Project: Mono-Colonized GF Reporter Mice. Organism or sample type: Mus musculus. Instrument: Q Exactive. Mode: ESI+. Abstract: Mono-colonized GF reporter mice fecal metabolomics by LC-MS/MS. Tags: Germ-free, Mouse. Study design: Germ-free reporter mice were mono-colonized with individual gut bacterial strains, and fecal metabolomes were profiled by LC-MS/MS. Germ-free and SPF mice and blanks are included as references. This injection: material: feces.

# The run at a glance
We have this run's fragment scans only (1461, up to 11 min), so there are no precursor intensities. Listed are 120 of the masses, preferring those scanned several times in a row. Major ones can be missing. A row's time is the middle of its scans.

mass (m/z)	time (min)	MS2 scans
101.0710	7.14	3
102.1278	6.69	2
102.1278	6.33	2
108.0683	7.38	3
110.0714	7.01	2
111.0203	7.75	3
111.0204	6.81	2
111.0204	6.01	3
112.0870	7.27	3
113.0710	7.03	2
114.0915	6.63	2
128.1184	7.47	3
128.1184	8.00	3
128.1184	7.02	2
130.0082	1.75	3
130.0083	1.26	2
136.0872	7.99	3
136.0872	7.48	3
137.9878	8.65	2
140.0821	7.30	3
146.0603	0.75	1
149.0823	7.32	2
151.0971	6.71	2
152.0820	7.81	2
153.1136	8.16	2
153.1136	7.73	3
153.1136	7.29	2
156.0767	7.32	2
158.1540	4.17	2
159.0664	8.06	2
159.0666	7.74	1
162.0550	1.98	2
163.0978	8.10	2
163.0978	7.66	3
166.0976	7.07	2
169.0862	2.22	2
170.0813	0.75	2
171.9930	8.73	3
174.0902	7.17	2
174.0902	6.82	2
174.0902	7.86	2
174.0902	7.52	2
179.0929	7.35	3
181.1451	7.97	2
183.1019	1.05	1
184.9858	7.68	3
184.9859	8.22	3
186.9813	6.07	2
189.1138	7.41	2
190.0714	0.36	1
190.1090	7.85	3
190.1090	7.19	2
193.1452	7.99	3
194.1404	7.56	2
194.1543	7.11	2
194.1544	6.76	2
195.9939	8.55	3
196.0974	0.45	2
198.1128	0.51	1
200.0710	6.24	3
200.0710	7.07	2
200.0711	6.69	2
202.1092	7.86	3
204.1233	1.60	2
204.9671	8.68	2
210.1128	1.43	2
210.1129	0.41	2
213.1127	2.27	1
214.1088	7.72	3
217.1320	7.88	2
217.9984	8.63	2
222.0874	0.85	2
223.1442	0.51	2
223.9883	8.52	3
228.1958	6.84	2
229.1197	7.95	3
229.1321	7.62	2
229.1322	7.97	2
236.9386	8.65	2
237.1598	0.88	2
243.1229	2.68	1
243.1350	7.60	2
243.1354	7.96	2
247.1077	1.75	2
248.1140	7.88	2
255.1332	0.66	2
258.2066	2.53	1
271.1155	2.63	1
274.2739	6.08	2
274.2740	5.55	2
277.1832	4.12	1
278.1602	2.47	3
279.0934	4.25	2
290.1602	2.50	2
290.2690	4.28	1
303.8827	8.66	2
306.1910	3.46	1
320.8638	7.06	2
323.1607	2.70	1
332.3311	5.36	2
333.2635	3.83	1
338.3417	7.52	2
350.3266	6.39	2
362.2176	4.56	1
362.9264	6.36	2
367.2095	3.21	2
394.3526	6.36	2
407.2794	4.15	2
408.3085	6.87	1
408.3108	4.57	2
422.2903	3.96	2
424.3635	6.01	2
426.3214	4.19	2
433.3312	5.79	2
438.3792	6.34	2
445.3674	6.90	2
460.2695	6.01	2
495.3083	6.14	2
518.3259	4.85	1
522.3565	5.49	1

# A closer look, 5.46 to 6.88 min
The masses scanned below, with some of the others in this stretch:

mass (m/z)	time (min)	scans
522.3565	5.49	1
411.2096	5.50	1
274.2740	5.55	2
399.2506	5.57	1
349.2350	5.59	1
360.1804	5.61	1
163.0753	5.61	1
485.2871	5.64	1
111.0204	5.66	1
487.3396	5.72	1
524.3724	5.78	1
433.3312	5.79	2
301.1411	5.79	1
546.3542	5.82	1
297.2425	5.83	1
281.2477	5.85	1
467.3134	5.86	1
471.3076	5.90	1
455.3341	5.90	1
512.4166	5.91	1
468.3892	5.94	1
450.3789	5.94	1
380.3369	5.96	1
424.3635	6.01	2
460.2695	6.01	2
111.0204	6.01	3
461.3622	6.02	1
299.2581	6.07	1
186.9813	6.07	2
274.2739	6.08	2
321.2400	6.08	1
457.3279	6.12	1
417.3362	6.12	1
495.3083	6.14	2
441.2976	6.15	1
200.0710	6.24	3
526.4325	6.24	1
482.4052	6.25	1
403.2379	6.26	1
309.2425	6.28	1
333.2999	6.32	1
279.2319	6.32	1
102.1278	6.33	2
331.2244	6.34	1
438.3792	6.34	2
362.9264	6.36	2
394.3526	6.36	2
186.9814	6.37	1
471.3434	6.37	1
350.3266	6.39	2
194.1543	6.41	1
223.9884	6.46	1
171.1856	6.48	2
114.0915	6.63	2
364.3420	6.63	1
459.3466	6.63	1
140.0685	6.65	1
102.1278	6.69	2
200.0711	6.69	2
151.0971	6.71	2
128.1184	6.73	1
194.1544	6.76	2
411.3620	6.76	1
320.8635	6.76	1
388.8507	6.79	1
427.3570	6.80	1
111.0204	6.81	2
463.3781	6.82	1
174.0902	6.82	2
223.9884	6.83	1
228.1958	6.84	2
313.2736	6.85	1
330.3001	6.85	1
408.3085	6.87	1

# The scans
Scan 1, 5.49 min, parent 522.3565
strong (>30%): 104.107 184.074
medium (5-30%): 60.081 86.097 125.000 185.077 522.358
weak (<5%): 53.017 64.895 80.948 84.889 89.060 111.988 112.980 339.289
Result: LPC 18:1, C26H52NO7P, [M+H]+; lysophosphatidylcholine by its class-specific fragments. The chain is known only by its carbons and double bonds.

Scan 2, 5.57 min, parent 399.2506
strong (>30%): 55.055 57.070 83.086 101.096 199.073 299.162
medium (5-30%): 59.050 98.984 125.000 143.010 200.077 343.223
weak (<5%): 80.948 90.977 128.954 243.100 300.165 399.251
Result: Tri(butoxyethyl)phosphate, CCCCOCCOP(=O)(OCCOCCCC)OCCOCCCC; C18H39O7P, [M+H]+. No standard was run. (p = 0.96). Likely class: Organic phosphoric acids and derivatives.
Chance of each structure for C18H39O7P [M+H]+:
- Tri(butoxyethyl)phosphate, CCCCOCCOP(=O)(OCCOCCCC)OCCOCCCC, p=0.96
- something else, p=0.04

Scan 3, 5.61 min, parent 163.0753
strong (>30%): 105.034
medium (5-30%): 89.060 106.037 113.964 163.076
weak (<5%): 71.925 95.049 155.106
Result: Ion formula C10H11O2+; adduct and structure open. Possibly formed in the source. (p = 1.00)

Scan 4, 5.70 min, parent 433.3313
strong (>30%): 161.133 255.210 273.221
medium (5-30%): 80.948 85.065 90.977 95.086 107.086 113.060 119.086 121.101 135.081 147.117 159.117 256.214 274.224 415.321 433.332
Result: Ion formula C27H45O4+; adduct and structure open. (p = 1.00)

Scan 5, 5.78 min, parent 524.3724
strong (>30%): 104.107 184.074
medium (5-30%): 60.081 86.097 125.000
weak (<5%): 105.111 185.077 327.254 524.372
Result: Level 3: LPC 18:0 | C26H54NO7P | [M+H]+. Branching and the place of the chain on the backbone are not determined.

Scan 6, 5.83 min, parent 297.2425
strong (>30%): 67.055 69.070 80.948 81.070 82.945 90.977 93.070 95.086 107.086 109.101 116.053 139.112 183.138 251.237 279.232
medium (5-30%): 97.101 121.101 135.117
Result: Ion formula C18H33O3+; adduct and structure open. (p = 1.00)

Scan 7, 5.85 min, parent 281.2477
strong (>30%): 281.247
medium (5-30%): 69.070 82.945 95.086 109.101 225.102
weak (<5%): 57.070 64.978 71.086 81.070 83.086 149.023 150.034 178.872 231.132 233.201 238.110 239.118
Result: Ion formula probably C18H33O2+.

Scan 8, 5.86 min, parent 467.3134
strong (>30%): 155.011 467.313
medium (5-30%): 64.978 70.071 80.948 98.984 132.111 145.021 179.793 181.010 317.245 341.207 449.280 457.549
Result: Ion formula probably C23H48O7P+.

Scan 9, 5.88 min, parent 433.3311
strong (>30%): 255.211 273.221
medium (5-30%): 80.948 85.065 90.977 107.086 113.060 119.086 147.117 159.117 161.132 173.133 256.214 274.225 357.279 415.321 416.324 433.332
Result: Ion formula C27H45O4+; adduct and structure open. (p = 1.00)

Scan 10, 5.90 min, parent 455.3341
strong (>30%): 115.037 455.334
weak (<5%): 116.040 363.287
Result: C24H48NaO6+; most likely C24H48O6 as [M+Na]+. No structure assigned. (p = 1.00)

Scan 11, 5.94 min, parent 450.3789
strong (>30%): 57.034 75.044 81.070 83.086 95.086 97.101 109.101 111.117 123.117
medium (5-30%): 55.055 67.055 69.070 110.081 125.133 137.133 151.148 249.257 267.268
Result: Comes out with scan 10, and the two masses fit one molecule, C24H48O6, as [M+Na]+ there and [M+NH4]+ here. That would make the ion C24H52NO6+.

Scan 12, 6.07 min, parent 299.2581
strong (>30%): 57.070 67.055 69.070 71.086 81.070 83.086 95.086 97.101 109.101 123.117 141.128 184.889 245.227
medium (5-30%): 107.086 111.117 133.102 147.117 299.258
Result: Ion formula C18H35O3+; adduct and structure open. (p = 1.00) Likely class: Fatty Acyls.

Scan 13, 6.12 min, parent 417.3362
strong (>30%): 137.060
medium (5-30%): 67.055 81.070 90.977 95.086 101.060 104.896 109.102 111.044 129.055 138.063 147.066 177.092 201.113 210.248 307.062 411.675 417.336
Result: Ion formula C27H45O3+; adduct and structure open. (p = 0.95)

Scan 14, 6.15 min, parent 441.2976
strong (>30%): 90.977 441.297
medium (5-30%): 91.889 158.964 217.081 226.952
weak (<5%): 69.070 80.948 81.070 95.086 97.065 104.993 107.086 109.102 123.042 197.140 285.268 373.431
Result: By mass alone: 109.102 C8H13+, 107.086 C8H11+, 69.070 C5H9+.

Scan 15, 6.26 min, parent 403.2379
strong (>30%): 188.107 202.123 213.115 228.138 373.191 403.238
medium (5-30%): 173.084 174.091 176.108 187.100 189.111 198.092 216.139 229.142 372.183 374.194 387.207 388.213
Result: Tentative formulas, best first: C26H31N2O2+, score 0.84. Top candidate: [M+H]+ of C26H30N2O2.

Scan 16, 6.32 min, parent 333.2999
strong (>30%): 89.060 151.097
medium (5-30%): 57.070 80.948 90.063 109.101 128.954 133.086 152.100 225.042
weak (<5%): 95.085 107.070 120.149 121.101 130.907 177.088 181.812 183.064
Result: Tentatively 2-[2-(2-tridecoxyethoxy)ethoxy]ethanol, CCCCCCCCCCCCCOCCOCCOCCO or a related isomer (C19H40O4, [M+H]+). (p = 0.69) Likely class: Organooxygen compounds.

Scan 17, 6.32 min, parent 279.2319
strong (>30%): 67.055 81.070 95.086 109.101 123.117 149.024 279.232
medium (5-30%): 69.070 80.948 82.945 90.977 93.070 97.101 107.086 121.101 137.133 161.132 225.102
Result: Ion formula C18H31O2+; adduct and structure open. (p = 1.00) Likely class: Fatty Acyls.

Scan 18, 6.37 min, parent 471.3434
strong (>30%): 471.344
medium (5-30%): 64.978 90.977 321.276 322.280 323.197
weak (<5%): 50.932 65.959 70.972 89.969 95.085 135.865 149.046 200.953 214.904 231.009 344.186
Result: By mass alone: 149.046 C6H5N4O+, 95.085 C7H11+.

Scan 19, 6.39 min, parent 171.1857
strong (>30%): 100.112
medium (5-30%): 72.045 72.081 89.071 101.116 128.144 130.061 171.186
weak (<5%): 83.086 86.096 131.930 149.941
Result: C10H23N2+; most likely C10H22N2 as [M+H]+. No structure assigned. (p = 0.90)

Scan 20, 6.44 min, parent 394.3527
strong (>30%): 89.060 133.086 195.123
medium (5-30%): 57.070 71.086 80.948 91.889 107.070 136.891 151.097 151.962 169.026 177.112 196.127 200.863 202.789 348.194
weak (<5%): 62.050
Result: C21H48NO5+; most likely C21H44O5 as [M+NH4]+. No structure assigned. (p = 0.97). Likely class: Organooxygen compounds.
Chance of each structure for C21H44O5 [M+NH4]+:
- 2-[2-[2-(2-tridecoxyethoxy)ethoxy]ethoxy]ethanol, CCCCCCCCCCCCCOCCOCCOCCOCCO, p=0.13
- 2-[2-[2-(2-tridecan-7-yloxyethoxy)ethoxy]ethoxy]ethanol, CCCCCCC(CCCCCC)OCCOCCOCCOCCO, p=0.06
- CCCCCCCCCCCC(C)OCCOCCOCCOCCO (in silico), p=0.04
- something else, p=0.77

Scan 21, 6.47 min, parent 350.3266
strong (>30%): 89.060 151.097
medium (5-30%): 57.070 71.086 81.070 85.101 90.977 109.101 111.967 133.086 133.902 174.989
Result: Comes out with scan 16, and together they fit one molecule, C19H40O4, as [M+H]+ there and [M+NH4]+ here. That would make the ion C19H44NO4+.
Chance of each structure for C19H40O4 [M+NH4]+:
- 2-[2-(2-tridecoxyethoxy)ethoxy]ethanol, CCCCCCCCCCCCCOCCOCCOCCO, p=0.50
- 2-[2-(2-tridecan-2-yloxyethoxy)ethoxy]ethanol, CCCCCCCCCCCC(C)OCCOCCOCCO, p=0.09
- something else, p=0.41

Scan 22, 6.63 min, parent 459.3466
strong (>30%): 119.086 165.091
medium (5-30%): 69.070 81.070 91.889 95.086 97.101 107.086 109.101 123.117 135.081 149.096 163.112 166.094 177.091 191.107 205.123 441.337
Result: Ion formula C29H47O4+; adduct and structure open. (p = 1.00) Likely class: Prenol lipids.

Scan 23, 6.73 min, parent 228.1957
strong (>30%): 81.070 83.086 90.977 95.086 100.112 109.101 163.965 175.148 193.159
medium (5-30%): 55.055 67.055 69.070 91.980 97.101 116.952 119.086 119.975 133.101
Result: Ion formula C13H26NO2+; adduct and structure open. (p = 1.00)

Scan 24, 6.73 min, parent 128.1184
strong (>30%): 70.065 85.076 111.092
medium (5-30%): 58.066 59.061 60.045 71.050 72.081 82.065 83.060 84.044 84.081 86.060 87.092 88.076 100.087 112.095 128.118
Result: Ion formula C6H14N3+; adduct and structure open. (p = 1.00).
Chance of each structure for C6H13N3 [M+H]+:
- 2-(2-methyl-4,5-dihydroimidazol-1-yl)ethanamine, CC1=NCCN1CCN, p=0.10
- something else, p=0.90

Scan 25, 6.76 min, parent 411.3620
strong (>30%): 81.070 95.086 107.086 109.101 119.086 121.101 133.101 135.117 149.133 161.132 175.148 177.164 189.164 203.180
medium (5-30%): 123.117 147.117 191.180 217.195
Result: Ion formula C29H47O+; adduct and structure open. (p = 1.00) Likely class: Steroids and steroid derivatives.

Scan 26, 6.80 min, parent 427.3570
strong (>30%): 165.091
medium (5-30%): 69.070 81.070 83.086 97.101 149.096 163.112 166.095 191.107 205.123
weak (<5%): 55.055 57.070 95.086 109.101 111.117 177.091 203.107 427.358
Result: Ion formula C29H47O2+; adduct and structure open. (p = 0.99) Likely class: Prenol lipids.

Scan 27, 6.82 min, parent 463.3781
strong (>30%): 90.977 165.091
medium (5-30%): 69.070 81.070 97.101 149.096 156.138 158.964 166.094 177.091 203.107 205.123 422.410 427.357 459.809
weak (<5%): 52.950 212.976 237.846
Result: Precursor loses 2 H2O to 427.357. Tentatively Cc1c(C)c2c(c(C)c1O)CCC(C)(CCCC(C)CCCC(C)(O)CCCC(C)(C)O)O2 or a related isomer (C29H50O4, [M+H]+). (p = 0.52). Likely class: Prenol lipids.
Chance of each structure for C29H50O4 [M+H]+:
- Cc1c(C)c2c(c(C)c1O)CCC(C)(CCCC(C)CCCC(C)(O)CCCC(C)(C)O)O2, p=0.39
- Cc1c(C)c2c(c(C)c1O)CCC(C)(CCCC(C)CC(O)CC(C)CCCC(C)(C)O)O2, p=0.06
- something else, p=0.55

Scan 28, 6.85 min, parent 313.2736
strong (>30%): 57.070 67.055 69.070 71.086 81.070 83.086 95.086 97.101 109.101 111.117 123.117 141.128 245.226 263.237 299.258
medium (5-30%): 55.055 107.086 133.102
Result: Ion formula C19H37O3+; adduct and structure open. (p = 1.00) Likely class: Fatty Acyls.

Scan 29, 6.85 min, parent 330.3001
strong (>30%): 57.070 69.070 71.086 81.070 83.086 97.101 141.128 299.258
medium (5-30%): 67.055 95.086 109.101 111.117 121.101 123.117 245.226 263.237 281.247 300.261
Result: Ion formula C19H40NO3+; adduct and structure open. (p = 1.00)

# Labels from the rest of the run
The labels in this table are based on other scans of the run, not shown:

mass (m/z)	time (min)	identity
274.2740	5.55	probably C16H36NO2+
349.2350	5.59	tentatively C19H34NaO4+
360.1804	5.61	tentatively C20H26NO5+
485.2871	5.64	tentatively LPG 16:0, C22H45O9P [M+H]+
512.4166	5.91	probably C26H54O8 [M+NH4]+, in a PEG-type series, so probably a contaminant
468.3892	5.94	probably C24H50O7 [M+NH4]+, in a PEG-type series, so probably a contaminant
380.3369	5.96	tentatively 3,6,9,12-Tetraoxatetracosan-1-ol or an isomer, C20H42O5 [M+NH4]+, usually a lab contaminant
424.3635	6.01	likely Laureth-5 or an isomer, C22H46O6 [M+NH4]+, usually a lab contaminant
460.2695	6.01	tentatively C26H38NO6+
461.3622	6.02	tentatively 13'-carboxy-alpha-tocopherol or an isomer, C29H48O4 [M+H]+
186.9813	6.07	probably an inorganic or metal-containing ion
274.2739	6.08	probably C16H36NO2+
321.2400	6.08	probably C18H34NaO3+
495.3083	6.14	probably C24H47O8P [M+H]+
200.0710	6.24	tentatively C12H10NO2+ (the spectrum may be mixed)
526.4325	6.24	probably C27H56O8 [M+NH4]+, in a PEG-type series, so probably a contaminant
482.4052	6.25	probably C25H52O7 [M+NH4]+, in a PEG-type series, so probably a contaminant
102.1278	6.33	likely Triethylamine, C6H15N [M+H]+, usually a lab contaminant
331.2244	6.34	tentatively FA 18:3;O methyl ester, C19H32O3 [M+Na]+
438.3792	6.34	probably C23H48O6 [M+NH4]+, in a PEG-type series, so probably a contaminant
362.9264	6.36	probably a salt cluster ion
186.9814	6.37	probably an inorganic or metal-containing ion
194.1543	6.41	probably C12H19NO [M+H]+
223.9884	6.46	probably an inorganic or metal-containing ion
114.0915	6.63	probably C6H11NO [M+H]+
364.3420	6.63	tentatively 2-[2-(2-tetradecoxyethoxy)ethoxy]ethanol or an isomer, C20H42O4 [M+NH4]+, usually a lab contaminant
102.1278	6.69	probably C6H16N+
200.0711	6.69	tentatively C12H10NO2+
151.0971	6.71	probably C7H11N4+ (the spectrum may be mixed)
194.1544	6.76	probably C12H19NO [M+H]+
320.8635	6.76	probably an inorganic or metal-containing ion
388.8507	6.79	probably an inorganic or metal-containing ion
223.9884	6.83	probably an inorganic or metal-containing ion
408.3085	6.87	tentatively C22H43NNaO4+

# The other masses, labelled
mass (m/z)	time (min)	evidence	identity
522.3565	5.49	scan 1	LPC 18:1, C26H52NO7P [M+H]+
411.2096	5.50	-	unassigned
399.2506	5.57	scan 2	Tri(butoxyethyl)phosphate, C18H39O7P [M+H]+, usually a lab contaminant
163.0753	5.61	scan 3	C10H11O2+
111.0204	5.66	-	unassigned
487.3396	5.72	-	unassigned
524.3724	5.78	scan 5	LPC 18:0, C26H54NO7P [M+H]+
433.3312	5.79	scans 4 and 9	C27H45O4+
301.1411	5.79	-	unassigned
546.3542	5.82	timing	probably [M+Na]+ of the molecule that gives 524.3724 (LPC 18:0)
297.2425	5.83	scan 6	C18H33O3+
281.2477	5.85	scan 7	tentatively C18H33O2+
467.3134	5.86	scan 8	tentatively C23H48O7P+
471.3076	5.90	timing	probably [M+K]+ of the molecule that gives 455.3341 (C24H48O6)
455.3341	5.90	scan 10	probably C24H48O6 [M+Na]+
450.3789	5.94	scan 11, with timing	probably [M+NH4]+ of the molecule that gives 455.3341 (C24H48O6)
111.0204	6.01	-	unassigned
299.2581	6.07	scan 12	C18H35O3+
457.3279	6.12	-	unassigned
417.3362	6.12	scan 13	C27H45O3+
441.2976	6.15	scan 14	unassigned
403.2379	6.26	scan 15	unassigned
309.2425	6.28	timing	probably [M+H]+ of the molecule that gives 331.2244 (tentatively FA 18:3;O methyl ester)
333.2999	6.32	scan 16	tentatively 2-[2-(2-tridecoxyethoxy)ethoxy]ethanol or an isomer, C19H40O4 [M+H]+, usually a lab contaminant
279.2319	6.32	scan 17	C18H31O2+
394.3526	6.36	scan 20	probably C21H44O5 [M+NH4]+, in a PEG-type series, so probably a contaminant
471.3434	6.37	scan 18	unassigned
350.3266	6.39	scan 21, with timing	probably [M+NH4]+ of the molecule that gives 333.2999 (tentatively 2-[2-(2-tridecoxyethoxy)ethoxy]ethanol or an isomer), usually a lab contaminant
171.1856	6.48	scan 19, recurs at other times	probably C10H22N2 [M+H]+ (perhaps background, or a peak's tail)
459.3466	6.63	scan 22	C29H47O4+
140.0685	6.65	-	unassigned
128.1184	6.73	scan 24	C6H14N3+
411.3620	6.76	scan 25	C29H47O+
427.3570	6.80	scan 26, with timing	probably [M+H-2H2O]+ of the molecule that gives 463.3781 (C29H50O4)
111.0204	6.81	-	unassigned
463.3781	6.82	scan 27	tentatively Cc1c(C)c2c(c(C)c1O)CCC(C)(CCCC(C)CCCC(C)(O)CCCC(C)(C)O)O2 or an isomer, C29H50O4 [M+H]+
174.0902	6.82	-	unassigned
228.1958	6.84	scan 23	C13H26NO2+
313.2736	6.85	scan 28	C19H37O3+
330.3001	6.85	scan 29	C19H40NO3+

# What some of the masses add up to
- At 5.78 min, 2 masses probably come from one molecule, LPC 18:0 (C26H54NO7P): 524.3724 [M+H]+ and 546.3542 [M+Na]+.
- At 5.90 min, 3 masses probably come from one molecule, C24H48O6: 455.3341 [M+Na]+, 450.3789 [M+NH4]+ and 471.3076 [M+K]+.
- At 6.32 min, 2 masses probably come from one molecule, tentatively 2-[2-(2-tridecoxyethoxy)ethoxy]ethanol or an isomer (C19H40O4), usually a lab contaminant: 333.2999 [M+H]+ and 350.3266 [M+NH4]+.
- At 6.34 min, 2 masses probably come from one molecule, tentatively FA 18:3;O methyl ester (C19H32O3): 331.2244 [M+Na]+ and 309.2425 [M+H]+.
- At 6.82 min, 2 masses probably come from one molecule, tentatively Cc1c(C)c2c(c(C)c1O)CCC(C)(CCCC(C)CCCC(C)(O)CCCC(C)(C)O)O2 or an isomer (C29H50O4): 463.3781 [M+H]+ and 427.3570 [M+H-2H2O]+.